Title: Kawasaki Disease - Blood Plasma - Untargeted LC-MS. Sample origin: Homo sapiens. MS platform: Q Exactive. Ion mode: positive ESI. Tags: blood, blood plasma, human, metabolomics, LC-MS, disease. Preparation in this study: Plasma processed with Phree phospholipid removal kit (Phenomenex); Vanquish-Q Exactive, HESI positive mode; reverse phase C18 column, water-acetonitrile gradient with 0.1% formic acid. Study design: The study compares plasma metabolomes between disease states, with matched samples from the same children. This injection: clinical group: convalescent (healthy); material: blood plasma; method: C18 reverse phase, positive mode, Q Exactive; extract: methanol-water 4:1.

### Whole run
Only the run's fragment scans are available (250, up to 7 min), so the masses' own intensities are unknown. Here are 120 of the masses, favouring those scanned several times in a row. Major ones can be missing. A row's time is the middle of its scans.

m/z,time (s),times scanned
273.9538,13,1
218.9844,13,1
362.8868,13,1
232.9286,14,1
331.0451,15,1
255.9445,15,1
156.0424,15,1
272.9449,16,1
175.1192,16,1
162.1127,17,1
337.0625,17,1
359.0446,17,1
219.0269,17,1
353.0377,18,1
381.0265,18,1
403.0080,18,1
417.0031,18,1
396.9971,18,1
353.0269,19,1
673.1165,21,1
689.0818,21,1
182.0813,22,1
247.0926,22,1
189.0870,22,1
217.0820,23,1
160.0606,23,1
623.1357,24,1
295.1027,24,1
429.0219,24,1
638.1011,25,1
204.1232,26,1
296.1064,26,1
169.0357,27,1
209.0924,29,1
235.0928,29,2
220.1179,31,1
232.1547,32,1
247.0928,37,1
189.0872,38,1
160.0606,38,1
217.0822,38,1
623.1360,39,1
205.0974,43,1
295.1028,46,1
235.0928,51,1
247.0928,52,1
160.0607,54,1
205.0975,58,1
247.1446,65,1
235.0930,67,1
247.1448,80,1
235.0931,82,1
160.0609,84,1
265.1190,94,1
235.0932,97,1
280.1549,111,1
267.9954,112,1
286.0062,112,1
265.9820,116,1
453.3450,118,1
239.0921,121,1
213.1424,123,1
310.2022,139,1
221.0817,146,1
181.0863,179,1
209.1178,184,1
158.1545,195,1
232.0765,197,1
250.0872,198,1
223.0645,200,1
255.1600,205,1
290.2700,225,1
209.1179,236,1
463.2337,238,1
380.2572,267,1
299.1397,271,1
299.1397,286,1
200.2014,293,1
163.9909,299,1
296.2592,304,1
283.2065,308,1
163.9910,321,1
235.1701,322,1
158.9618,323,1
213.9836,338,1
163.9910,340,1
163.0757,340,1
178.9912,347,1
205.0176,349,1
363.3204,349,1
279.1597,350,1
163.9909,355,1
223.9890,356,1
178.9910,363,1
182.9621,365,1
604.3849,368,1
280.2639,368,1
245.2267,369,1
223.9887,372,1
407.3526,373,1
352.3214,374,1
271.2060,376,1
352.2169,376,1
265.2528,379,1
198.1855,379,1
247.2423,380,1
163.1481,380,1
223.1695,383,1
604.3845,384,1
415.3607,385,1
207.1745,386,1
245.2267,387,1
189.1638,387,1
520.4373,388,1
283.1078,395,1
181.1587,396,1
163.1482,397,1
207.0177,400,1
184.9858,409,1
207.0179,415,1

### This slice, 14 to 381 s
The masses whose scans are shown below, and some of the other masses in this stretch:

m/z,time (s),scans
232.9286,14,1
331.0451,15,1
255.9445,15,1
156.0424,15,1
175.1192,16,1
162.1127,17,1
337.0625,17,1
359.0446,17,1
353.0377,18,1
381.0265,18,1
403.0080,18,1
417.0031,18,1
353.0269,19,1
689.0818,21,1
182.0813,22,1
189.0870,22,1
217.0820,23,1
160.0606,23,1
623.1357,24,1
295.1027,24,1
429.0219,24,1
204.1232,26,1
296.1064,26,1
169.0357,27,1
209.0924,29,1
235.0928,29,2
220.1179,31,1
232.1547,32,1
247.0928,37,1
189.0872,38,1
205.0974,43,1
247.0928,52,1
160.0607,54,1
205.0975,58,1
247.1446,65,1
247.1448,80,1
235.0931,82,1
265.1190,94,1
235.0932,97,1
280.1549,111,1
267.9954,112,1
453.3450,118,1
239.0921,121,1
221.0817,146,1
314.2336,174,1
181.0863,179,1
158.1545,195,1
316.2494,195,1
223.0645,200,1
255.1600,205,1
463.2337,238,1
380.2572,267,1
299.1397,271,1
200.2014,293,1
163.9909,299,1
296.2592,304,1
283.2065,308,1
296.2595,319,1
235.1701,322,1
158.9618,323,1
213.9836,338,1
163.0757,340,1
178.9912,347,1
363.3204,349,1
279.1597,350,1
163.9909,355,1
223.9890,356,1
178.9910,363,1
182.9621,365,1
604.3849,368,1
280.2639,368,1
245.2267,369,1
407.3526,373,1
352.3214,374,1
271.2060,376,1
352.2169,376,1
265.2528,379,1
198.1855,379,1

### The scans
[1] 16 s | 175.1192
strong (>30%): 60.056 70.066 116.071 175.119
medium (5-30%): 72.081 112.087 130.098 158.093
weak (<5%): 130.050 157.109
C6H14N4O2, seen as [M+H]+. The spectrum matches Arginine, N=C(N)NCCCC(N)C(=O)O (MSI level 2).
Peak assignments: 70.066: C4H8N+; 72.081: C4H10N+; 112.087: C5H10N3+; 116.071: C5H10NO2+; 130.098: C5H12N3O+; 157.109: C6H13N4O+; 158.093: C6H12N3O2+; 175.119: precursor

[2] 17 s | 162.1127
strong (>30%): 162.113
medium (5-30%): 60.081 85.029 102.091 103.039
Composition C7H16NO3+; not identified further.
Peak assignments: 60.081: C3H10N+; 85.029: C4H5O2+; 102.091: C5H12NO+; 103.039: C4H7O3+; 162.113: precursor

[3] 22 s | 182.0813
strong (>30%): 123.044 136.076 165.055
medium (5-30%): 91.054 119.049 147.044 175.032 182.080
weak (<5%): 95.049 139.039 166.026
C9H11NO3, seen as [M+H]+. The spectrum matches Tyrosine, NC(Cc1ccc(O)cc1)C(=O)O (MSI level 2).
Peak assignments: 91.054: C7H7+; 95.049: C6H7O+; 119.049: C8H7O+; 123.044: C7H7O2+; 136.076: C8H10NO+; 147.044: C9H7O2+; 165.055: C9H9O3+; 182.080: precursor

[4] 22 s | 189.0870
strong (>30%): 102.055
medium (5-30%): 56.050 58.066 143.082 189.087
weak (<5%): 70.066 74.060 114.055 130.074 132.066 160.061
Composition C7H13N2O4+; not identified further.
Peak assignments: 56.050: C3H6N+; 58.066: C3H8N+; 70.066: C4H8N+; 102.055: C4H8NO2+; 114.055: C5H8NO2+; 143.082: C6H11N2O2+; 189.087: precursor

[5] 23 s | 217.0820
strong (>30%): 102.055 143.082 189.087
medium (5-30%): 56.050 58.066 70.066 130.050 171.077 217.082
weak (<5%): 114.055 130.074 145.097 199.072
C8H13N2O5+; most likely C8H12N2O5 as [M+H]+. No structure assigned.
Possible structures (probability): 0.29 2-[4-(carboxymethyl)-3-oxopiperazin-1-yl]acetic acid, O=C(O)CN1CCN(CC(=O)O)C(=O)C1 as [M+H]+; 0.18 Ethylenediaminetriacetic acid, O=C(O)CNCCN(CC(=O)O)CC(=O)O as [M+H-H2O]+; 0.53 something else
Peak assignments: 56.050: C3H6N+; 58.066: C3H8N+; 70.066: C4H8N+; 102.055: C4H8NO2+; 130.050: C5H8NO3+; 143.082: C6H11N2O2+; 171.077: C7H11N2O3+; 189.087: C7H13N2O4+; 217.082: precursor

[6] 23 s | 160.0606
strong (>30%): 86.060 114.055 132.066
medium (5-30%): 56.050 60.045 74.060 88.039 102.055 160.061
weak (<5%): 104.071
Composition C6H10NO4+; not identified further. Possibly formed in the source.
Peak assignments: 56.050: C3H6N+; 60.045: C2H6NO+; 74.060: C3H8NO+; 86.060: C4H8NO+; 88.039: C3H6NO2+; 102.055: C4H8NO2+; 114.055: C5H8NO2+; 132.066: C5H10NO3+; 160.061: precursor

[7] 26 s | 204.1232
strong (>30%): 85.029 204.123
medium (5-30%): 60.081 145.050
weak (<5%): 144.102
Composition C9H18NO4+; not identified further.
Peak assignments: 60.081: C3H10N+; 85.029: C4H5O2+; 145.050: C6H9O4+; 204.123: precursor

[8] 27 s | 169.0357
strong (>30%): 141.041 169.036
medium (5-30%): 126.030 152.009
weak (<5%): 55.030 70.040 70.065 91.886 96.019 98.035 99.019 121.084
[M+H]+, C5H4N4O3, O=c1[nH]c(=O)c2[nH]c(=O)[nH]c2[nH]1, Uric acid [level 2].
Peak assignments: 55.030: C2H3N2+; 96.019: C3H2N3O+; 98.035: C3H4N3O+; 99.019: C3H3N2O2+; 126.030: C4H4N3O2+; 141.041: C4H5N4O2+; 169.036: precursor

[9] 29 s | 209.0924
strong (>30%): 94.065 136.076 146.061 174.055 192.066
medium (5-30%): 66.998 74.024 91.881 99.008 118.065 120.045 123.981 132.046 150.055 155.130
[M+H]+ of Kynurenine (C10H12N2O3); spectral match. Nc1ccccc1C(=O)CC(N)C(=O)O.
Peak assignments: 74.024: C2H4NO2+; 94.065: C6H8N+; 99.008: C4H3O3+; 118.065: C8H8N+; 120.045: C7H6NO+; 136.076: C8H10NO+; 146.061: C9H8NO+; 150.055: C8H8NO2+; 174.055: C10H8NO2+; 192.066: C10H10NO3+

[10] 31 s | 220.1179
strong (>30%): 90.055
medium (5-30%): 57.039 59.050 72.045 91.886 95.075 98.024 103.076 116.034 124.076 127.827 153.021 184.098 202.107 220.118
C9H17NO5, seen as [M+H]+. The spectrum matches pantothenic acid, C(O)(C(=O)NCCC(=O)O)C(C)(C)CO (MSI level 2).
Peak assignments: 72.045: C3H6NO+; 90.055: C3H8NO2+; 98.024: C4H4NO2+; 103.076: C5H11O2+; 116.034: C4H6NO3+; 124.076: C7H10NO+; 184.098: C9H14NO3+; 202.107: C9H16NO4+; 220.118: precursor

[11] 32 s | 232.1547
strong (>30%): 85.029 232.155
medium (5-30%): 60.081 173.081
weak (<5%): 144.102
Composition C11H22NO4+; not identified further.
Peak assignments: 60.081: C3H10N+; 85.029: C4H5O2+; 173.081: C8H13O4+; 232.155: precursor

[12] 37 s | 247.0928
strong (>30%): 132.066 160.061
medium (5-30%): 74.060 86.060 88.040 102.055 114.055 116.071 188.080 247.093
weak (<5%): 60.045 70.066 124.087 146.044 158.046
Composition C9H15N2O6+; not identified further.
Possible structures (probability): 0.17 O=C(O)CN(CO)CCN(CC(=O)O)CC(=O)O as [M+H-H2O]+; 0.06 C=[N+](CCN(CC(=O)O)CC(=O)O)CC(=O)O as [M]+; 0.77 something else
Peak assignments: 74.060: C3H8NO+; 86.060: C4H8NO+; 88.040: C3H6NO2+; 102.055: C4H8NO2+; 114.055: C5H8NO2+; 116.071: C5H10NO2+; 132.066: C5H10NO3+; 160.061: C6H10NO4+; 247.093: precursor

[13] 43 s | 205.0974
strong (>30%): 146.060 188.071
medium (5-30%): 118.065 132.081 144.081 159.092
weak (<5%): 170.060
[M+H]+, C11H12N2O2, NC(Cc1c[nH]c2ccccc12)C(=O)O, Tryptophan [level 2] Could also be O=C(O)CNCc1c[nH]c2ccccc12.
Peak assignments: 118.065: C8H8N+; 132.081: C9H10N+; 144.081: C10H10N+; 146.060: C9H8NO+; 159.092: C10H11N2+; 170.060: C11H8NO+; 188.071: C11H10NO2+

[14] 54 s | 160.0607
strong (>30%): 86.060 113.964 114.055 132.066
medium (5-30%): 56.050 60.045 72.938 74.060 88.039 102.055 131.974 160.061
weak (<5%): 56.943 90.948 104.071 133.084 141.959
Composition C6H10NO4+; not identified further. Possibly formed in the source.
Peak assignments: 56.050: C3H6N+; 60.045: C2H6NO+; 74.060: C3H8NO+; 86.060: C4H8NO+; 88.039: C3H6NO2+; 102.055: C4H8NO2+; 104.071: C4H10NO2+; 114.055: C5H8NO2+; 132.066: C5H10NO3+; 160.061: precursor

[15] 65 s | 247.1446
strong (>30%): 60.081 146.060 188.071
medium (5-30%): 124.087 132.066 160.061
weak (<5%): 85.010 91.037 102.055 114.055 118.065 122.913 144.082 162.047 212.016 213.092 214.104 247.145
Composition C14H19N2O2+; not identified further.
Peak assignments: 60.081: C3H10N+; 144.082: C10H10N+; 146.060: C9H8NO+; 188.071: C11H10NO2+; 247.145: precursor

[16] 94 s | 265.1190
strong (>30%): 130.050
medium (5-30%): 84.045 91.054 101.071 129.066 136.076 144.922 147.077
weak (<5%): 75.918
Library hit: Phenylacetylglutamine; C13H16N2O4; [M+H]+; N=C(O)CCC(N=C(O)Cc1ccccc1)C(=O)O.
Peak assignments: 84.045: C4H6NO+; 91.054: C7H7+ benzyl/tropylium; 101.071: C4H9N2O+; 129.066: C5H9N2O2+; 130.050: C5H8NO3+; 136.076: C8H10NO+; 147.077: C5H11N2O3+

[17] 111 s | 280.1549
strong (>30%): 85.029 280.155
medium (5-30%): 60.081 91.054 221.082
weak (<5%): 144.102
C15H22NO4, seen as [M]+. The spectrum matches Phenylacetyl-carnitine, C[N+](C)(C)CC(CC(=O)O)OC(=O)Cc1ccccc1 (MSI level 2). No standard was run, so an isomer is possible.
Peak assignments: 60.081: C3H10N+ protonated trimethylamine; 85.029: C4H5O2+ acylcarnitine marker; 91.054: C7H7+ benzyl/tropylium; 144.102: C7H14NO2+; 221.082: C12H13O4+; 280.155: precursor

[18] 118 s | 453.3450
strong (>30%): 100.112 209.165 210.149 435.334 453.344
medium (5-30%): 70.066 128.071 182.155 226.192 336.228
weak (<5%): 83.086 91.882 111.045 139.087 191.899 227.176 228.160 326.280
Composition C24H45N4O4+; not identified further.
Peak assignments: 70.066: C4H8N+; 83.086: C6H11+; 100.112: C6H14N+; 111.045: C6H7O2+; 128.071: C6H10NO2+; 139.087: C7H11N2O+; 182.155: C11H20NO+; 209.165: C12H21N2O+; 210.149: C12H20NO2+; 226.192: C12H24N3O+; 227.176: C12H23N2O2+; 228.160: C12H22NO3+; 326.280: C18H36N3O2+; 336.228: C18H30N3O3+; 435.334: C24H43N4O3+; 453.344: precursor

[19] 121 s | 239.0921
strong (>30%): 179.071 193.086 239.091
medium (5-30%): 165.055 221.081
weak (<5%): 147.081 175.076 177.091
C12H15O5+; most likely C12H14O5 as [M+H]+. No structure assigned.
Possible structures for C12H14O5 [M+H]+ (probability): 0.40 3-carboxy-4-methyl-5-propylene-2-furanpropanoic acid, CC=Cc1oc(CCC(=O)O)c(C(=O)O)c1C; 0.05 3,4-dimethyl-5-carboxyethyl-2-furanacrylic acid, Cc1c(C=CC(=O)O)oc(CCC(=O)O)c1C; 0.55 something else
Peak assignments: 165.055: C9H9O3+; 179.071: C10H11O3+; 193.086: C11H13O3+; 221.081: C12H13O4+; 239.091: precursor

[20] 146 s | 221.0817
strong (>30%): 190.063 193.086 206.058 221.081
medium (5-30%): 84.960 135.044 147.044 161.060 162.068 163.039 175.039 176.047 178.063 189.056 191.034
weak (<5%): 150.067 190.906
Neutral formula C12H14O5 ([M+H-H2O]+); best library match 3,4,5-Trimethoxycinnamic acid, SMILES C(=Cc1cc(OC)c(OC)c(OC)c1)C(=O)O.
Peak assignments: 135.044: C8H7O2+; 147.044: C9H7O2+ coumaroyl acylium; 161.060: C10H9O2+; 162.068: C10H10O2+•; 163.039: C9H7O3+ caffeoyl acylium; 175.039: C10H7O3+; 178.063: C10H10O3+•; 189.056: C11H9O3+; 190.063: C11H10O3+•; 191.034: C10H7O4+; 193.086: C11H13O3+; 206.058: C11H10O4+•; 221.081: precursor

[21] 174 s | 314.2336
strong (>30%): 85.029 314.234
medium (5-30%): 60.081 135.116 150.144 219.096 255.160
Fragments are those of a acylcarnitine. Mass fits CAR 10:1, C17H31NO4, as [M+H]+.
Peak assignments: 60.081: C3H10N+; 85.029: C4H5O2+; 255.160: C14H23O4+; 314.234: precursor

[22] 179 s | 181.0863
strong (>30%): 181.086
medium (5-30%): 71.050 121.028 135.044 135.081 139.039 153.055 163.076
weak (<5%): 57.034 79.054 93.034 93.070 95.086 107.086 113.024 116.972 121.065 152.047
C10H13O3+; most likely C10H12O3 as [M+H]+. No structure assigned.
Possible structures for C10H12O3 [M+H]+ (probability): 0.07 1-(2,4-Dihydroxyphenyl)-1-butanone, CCCC(=O)c1ccc(O)cc1O; 0.05 4-hydroxy-6-[(E)-pent-1-enyl]pyran-2-one, CCCC=Cc1cc(O)cc(=O)o1; 0.88 something else
Peak assignments: 57.034: C3H5O+; 71.050: C4H7O+; 79.054: C6H7+; 93.034: C6H5O+; 93.070: C7H9+; 95.086: C7H11+; 107.086: C8H11+; 113.024: C5H5O3+; 121.028: C7H5O2+; 121.065: C8H9O+; 135.044: C8H7O2+; 135.081: C9H11O+; 139.039: C7H7O3+; 152.047: C8H8O3+•; 153.055: C8H9O3+; 163.076: C10H11O2+; 181.086: precursor

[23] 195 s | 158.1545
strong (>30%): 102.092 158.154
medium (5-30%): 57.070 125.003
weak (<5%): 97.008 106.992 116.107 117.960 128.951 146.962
C9H20NO+; most likely C9H19NO as [M+H]+. No structure assigned.
Peak assignments: 57.070: C4H9+; 102.092: C5H12NO+; 158.154: precursor

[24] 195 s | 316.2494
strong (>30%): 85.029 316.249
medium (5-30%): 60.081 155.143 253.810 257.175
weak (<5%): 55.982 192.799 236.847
Level 3: CAR 10:0 | C17H33NO4 | [M+H]+.
Peak assignments: 60.081: C3H10N+; 85.029: C4H5O2+; 155.143: C10H19O+; 257.175: C14H25O4+; 316.249: precursor

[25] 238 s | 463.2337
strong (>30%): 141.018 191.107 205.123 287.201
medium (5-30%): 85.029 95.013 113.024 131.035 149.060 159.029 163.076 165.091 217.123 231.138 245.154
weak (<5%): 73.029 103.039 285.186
Composition C25H35O8+; not identified further.
Peak assignments: 73.029: C3H5O2+; 85.029: C4H5O2+; 95.013: C5H3O2+; 103.039: C4H7O3+; 113.024: C5H5O3+; 131.035: C5H7O4+; 141.018: C6H5O4+; 149.060: C9H9O2+; 159.029: C6H7O5+; 163.076: C10H11O2+; 165.091: C10H13O2+; 191.107: C12H15O2+; 205.123: C13H17O2+; 217.123: C14H17O2+; 231.138: C15H19O2+; 245.154: C16H21O2+; 285.186: C19H25O2+; 287.201: C19H27O2+

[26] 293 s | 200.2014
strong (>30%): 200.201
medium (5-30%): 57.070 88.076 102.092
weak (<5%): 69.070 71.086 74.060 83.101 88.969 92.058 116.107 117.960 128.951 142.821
C12H26NO+; most likely C12H25NO as [M+H]+. No structure assigned.
Possible structures for C12H25NO [M+H]+ (probability): 0.38 Dodecanamide, CCCCCCCCCCCC(N)=O; 0.06 N,N-Dimethyldecanamide, CCCCCCCCCC(=O)N(C)C; 0.56 something else
Peak assignments: 57.070: C4H9+; 69.070: C5H9+; 71.086: C5H11+; 74.060: C3H8NO+; 88.076: C4H10NO+; 102.092: C5H12NO+; 116.107: C6H14NO+; 200.201: precursor

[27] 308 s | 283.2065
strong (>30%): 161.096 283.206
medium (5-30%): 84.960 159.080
Composition C20H27O+; not identified further.
Possible structures (probability): 0.07 C=C1CCC2C3CCc4cc(O)c(C)cc4C3CCC12C as [M+H]+; 0.06 CCC1CC2(C)C(O)CCC2C2CCc3cc(O)ccc3C12 as [M+H-H2O]+; 0.04 CC=CC=CC1CCCC2c3ccc(OC)cc3CCC12 as [M+H]+; 0.83 something else
Peak assignments: 159.080: C11H11O+; 161.096: C11H13O+; 283.206: precursor

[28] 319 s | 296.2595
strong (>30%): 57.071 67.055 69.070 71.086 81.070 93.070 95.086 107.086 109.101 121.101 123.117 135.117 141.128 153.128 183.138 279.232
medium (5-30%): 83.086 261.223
Composition C18H34NO2+; not identified further.
Peak assignments: 57.071: C4H9+; 67.055: C5H7+; 69.070: C5H9+; 71.086: C5H11+; 81.070: C6H9+; 83.086: C6H11+; 93.070: C7H9+; 95.086: C7H11+; 107.086: C8H11+; 109.101: C8H13+; 121.101: C9H13+; 123.117: C9H15+; 135.117: C10H15+; 141.128: C9H17O+; 153.128: C10H17O+; 183.138: C11H19O2+; 261.223: C18H29O+; 279.232: C18H31O2+

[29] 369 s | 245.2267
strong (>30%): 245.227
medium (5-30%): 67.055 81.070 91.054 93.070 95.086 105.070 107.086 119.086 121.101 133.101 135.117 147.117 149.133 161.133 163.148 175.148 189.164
Composition C18H29+; not identified further.
Peak assignments: 67.055: C5H7+; 81.070: C6H9+; 91.054: C7H7+; 93.070: C7H9+; 95.086: C7H11+; 105.070: C8H9+; 107.086: C8H11+; 119.086: C9H11+; 121.101: C9H13+; 133.101: C10H13+; 135.117: C10H15+; 147.117: C11H15+; 149.133: C11H17+; 161.133: C12H17+; 163.148: C12H19+; 175.148: C13H19+; 189.164: C14H21+; 245.227: precursor

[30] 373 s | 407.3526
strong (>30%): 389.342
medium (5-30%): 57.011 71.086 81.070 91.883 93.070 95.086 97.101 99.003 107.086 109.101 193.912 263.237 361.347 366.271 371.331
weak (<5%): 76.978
Composition C26H47O3+; not identified further.
Peak assignments: 71.086: C5H11+; 81.070: C6H9+; 93.070: C7H9+; 95.086: C7H11+; 97.101: C7H13+; 107.086: C8H11+; 109.101: C8H13+; 263.237: C18H31O+; 361.347: C25H45O+; 371.331: C26H43O+; 389.342: C26H45O2+

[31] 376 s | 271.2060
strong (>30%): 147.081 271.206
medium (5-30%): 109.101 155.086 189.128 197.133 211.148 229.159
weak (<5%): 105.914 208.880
Composition C19H27O+; not identified further.
Peak assignments: 109.101: C8H13+; 147.081: C10H11O+; 155.086: C12H11+; 189.128: C13H17O+; 197.133: C15H17+; 211.148: C16H19+; 229.159: C16H21O+; 271.206: precursor

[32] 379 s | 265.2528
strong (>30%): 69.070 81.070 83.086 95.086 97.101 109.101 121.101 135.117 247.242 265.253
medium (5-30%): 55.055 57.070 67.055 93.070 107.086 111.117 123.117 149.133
Composition C18H33O+; not identified further.
Peak assignments: 55.055: C4H7+; 57.070: C4H9+; 67.055: C5H7+; 69.070: C5H9+; 81.070: C6H9+; 83.086: C6H11+; 93.070: C7H9+; 95.086: C7H11+; 97.101: C7H13+; 107.086: C8H11+; 109.101: C8H13+; 111.117: C8H15+; 121.101: C9H13+; 123.117: C9H15+; 135.117: C10H15+; 149.133: C11H17+; 247.242: C18H31+; 265.253: precursor

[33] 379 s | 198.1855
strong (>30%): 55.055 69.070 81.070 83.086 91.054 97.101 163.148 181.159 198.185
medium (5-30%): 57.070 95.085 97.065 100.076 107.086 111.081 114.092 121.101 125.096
Composition C12H24NO+; not identified further. Class: Fatty Acyls.
Possible structures for C12H25NO2 [M+H-H2O]+ (probability): 0.07 3-hydroxydodecanamide, CCCCCCCCCC(O)CC(N)=O; 0.03 CCCCCCC(O)CCCCC(N)=O (in silico); 0.90 something else
Peak assignments: 55.055: C4H7+; 57.070: C4H9+; 69.070: C5H9+; 81.070: C6H9+; 83.086: C6H11+; 91.054: C7H7+; 95.085: C7H11+; 97.065: C6H9O+; 97.101: C7H13+; 100.076: C5H10NO+; 107.086: C8H11+; 111.081: C7H11O+; 114.092: C6H12NO+; 121.101: C9H13+; 125.096: C8H13O+; 163.148: C12H19+; 181.159: C12H21O+; 198.185: precursor

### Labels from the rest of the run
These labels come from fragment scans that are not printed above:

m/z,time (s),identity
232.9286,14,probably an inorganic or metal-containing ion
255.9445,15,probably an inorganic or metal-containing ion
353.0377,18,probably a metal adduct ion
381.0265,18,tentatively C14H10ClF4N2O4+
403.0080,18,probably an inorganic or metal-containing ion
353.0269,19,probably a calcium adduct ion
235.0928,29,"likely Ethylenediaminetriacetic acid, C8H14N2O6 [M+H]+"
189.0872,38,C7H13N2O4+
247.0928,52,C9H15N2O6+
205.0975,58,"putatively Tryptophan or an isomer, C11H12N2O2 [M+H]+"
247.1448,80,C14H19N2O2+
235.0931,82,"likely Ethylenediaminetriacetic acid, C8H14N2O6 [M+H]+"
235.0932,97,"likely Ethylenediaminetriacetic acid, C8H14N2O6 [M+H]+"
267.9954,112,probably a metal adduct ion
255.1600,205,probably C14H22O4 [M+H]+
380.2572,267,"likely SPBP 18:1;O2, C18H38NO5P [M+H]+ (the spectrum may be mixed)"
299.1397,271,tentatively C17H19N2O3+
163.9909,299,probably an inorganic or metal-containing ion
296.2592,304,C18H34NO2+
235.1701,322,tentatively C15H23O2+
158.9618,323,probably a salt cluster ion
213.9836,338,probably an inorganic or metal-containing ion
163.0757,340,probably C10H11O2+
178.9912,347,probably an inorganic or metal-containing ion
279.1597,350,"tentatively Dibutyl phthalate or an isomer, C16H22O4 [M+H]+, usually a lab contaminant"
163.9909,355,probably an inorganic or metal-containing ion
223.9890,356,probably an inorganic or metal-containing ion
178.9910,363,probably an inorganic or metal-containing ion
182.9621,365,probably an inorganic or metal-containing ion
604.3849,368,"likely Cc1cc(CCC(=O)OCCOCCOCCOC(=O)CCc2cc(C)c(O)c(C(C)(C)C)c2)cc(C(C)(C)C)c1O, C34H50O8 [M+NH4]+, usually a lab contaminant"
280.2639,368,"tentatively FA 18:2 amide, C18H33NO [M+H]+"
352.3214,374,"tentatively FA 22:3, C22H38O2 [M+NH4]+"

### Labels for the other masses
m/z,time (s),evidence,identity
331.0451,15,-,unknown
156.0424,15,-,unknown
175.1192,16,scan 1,"putatively Arginine, C6H14N4O2 [M+H]+"
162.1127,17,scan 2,C7H16NO3+
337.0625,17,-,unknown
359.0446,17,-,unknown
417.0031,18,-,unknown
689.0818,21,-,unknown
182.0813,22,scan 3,"putatively Tyrosine, C9H11NO3 [M+H]+"
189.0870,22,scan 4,C7H13N2O4+
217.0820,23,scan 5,probably C8H12N2O5 [M+H]+
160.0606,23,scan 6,C6H10NO4+
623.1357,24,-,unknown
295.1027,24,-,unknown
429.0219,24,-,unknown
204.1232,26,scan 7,C9H18NO4+
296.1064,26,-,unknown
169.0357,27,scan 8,"putatively Uric acid, C5H4N4O3 [M+H]+"
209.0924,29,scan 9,"putatively Kynurenine, C10H12N2O3 [M+H]+"
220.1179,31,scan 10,"putatively pantothenic acid, C9H17NO5 [M+H]+"
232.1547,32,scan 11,C11H22NO4+
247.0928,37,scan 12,C9H15N2O6+
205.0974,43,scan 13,"putatively Tryptophan or an isomer, C11H12N2O2 [M+H]+"
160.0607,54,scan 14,C6H10NO4+
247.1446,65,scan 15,C14H19N2O2+
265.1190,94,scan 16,"putatively Phenylacetylglutamine, C13H16N2O4 [M+H]+"
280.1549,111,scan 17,"putatively Phenylacetyl-carnitine, C15H22NO4 [M]+"
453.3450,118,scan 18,C24H45N4O4+
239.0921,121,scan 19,probably C12H14O5 [M+H]+
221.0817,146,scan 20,"putatively 3,4,5-Trimethoxycinnamic acid, C12H14O5 [M+H-H2O]+"
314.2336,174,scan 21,"CAR 10:1, C17H31NO4 [M+H]+"
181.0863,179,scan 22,probably C10H12O3 [M+H]+
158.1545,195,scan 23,probably C9H19NO [M+H]+
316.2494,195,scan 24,"CAR 10:0, C17H33NO4 [M+H]+"
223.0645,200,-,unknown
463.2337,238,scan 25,C25H35O8+
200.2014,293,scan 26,probably C12H25NO [M+H]+
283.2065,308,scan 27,C20H27O+
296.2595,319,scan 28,C18H34NO2+
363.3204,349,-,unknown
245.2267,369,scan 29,C18H29+
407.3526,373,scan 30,C26H47O3+
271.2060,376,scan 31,C19H27O+
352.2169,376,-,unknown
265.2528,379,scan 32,C18H33O+
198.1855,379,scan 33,C12H24NO+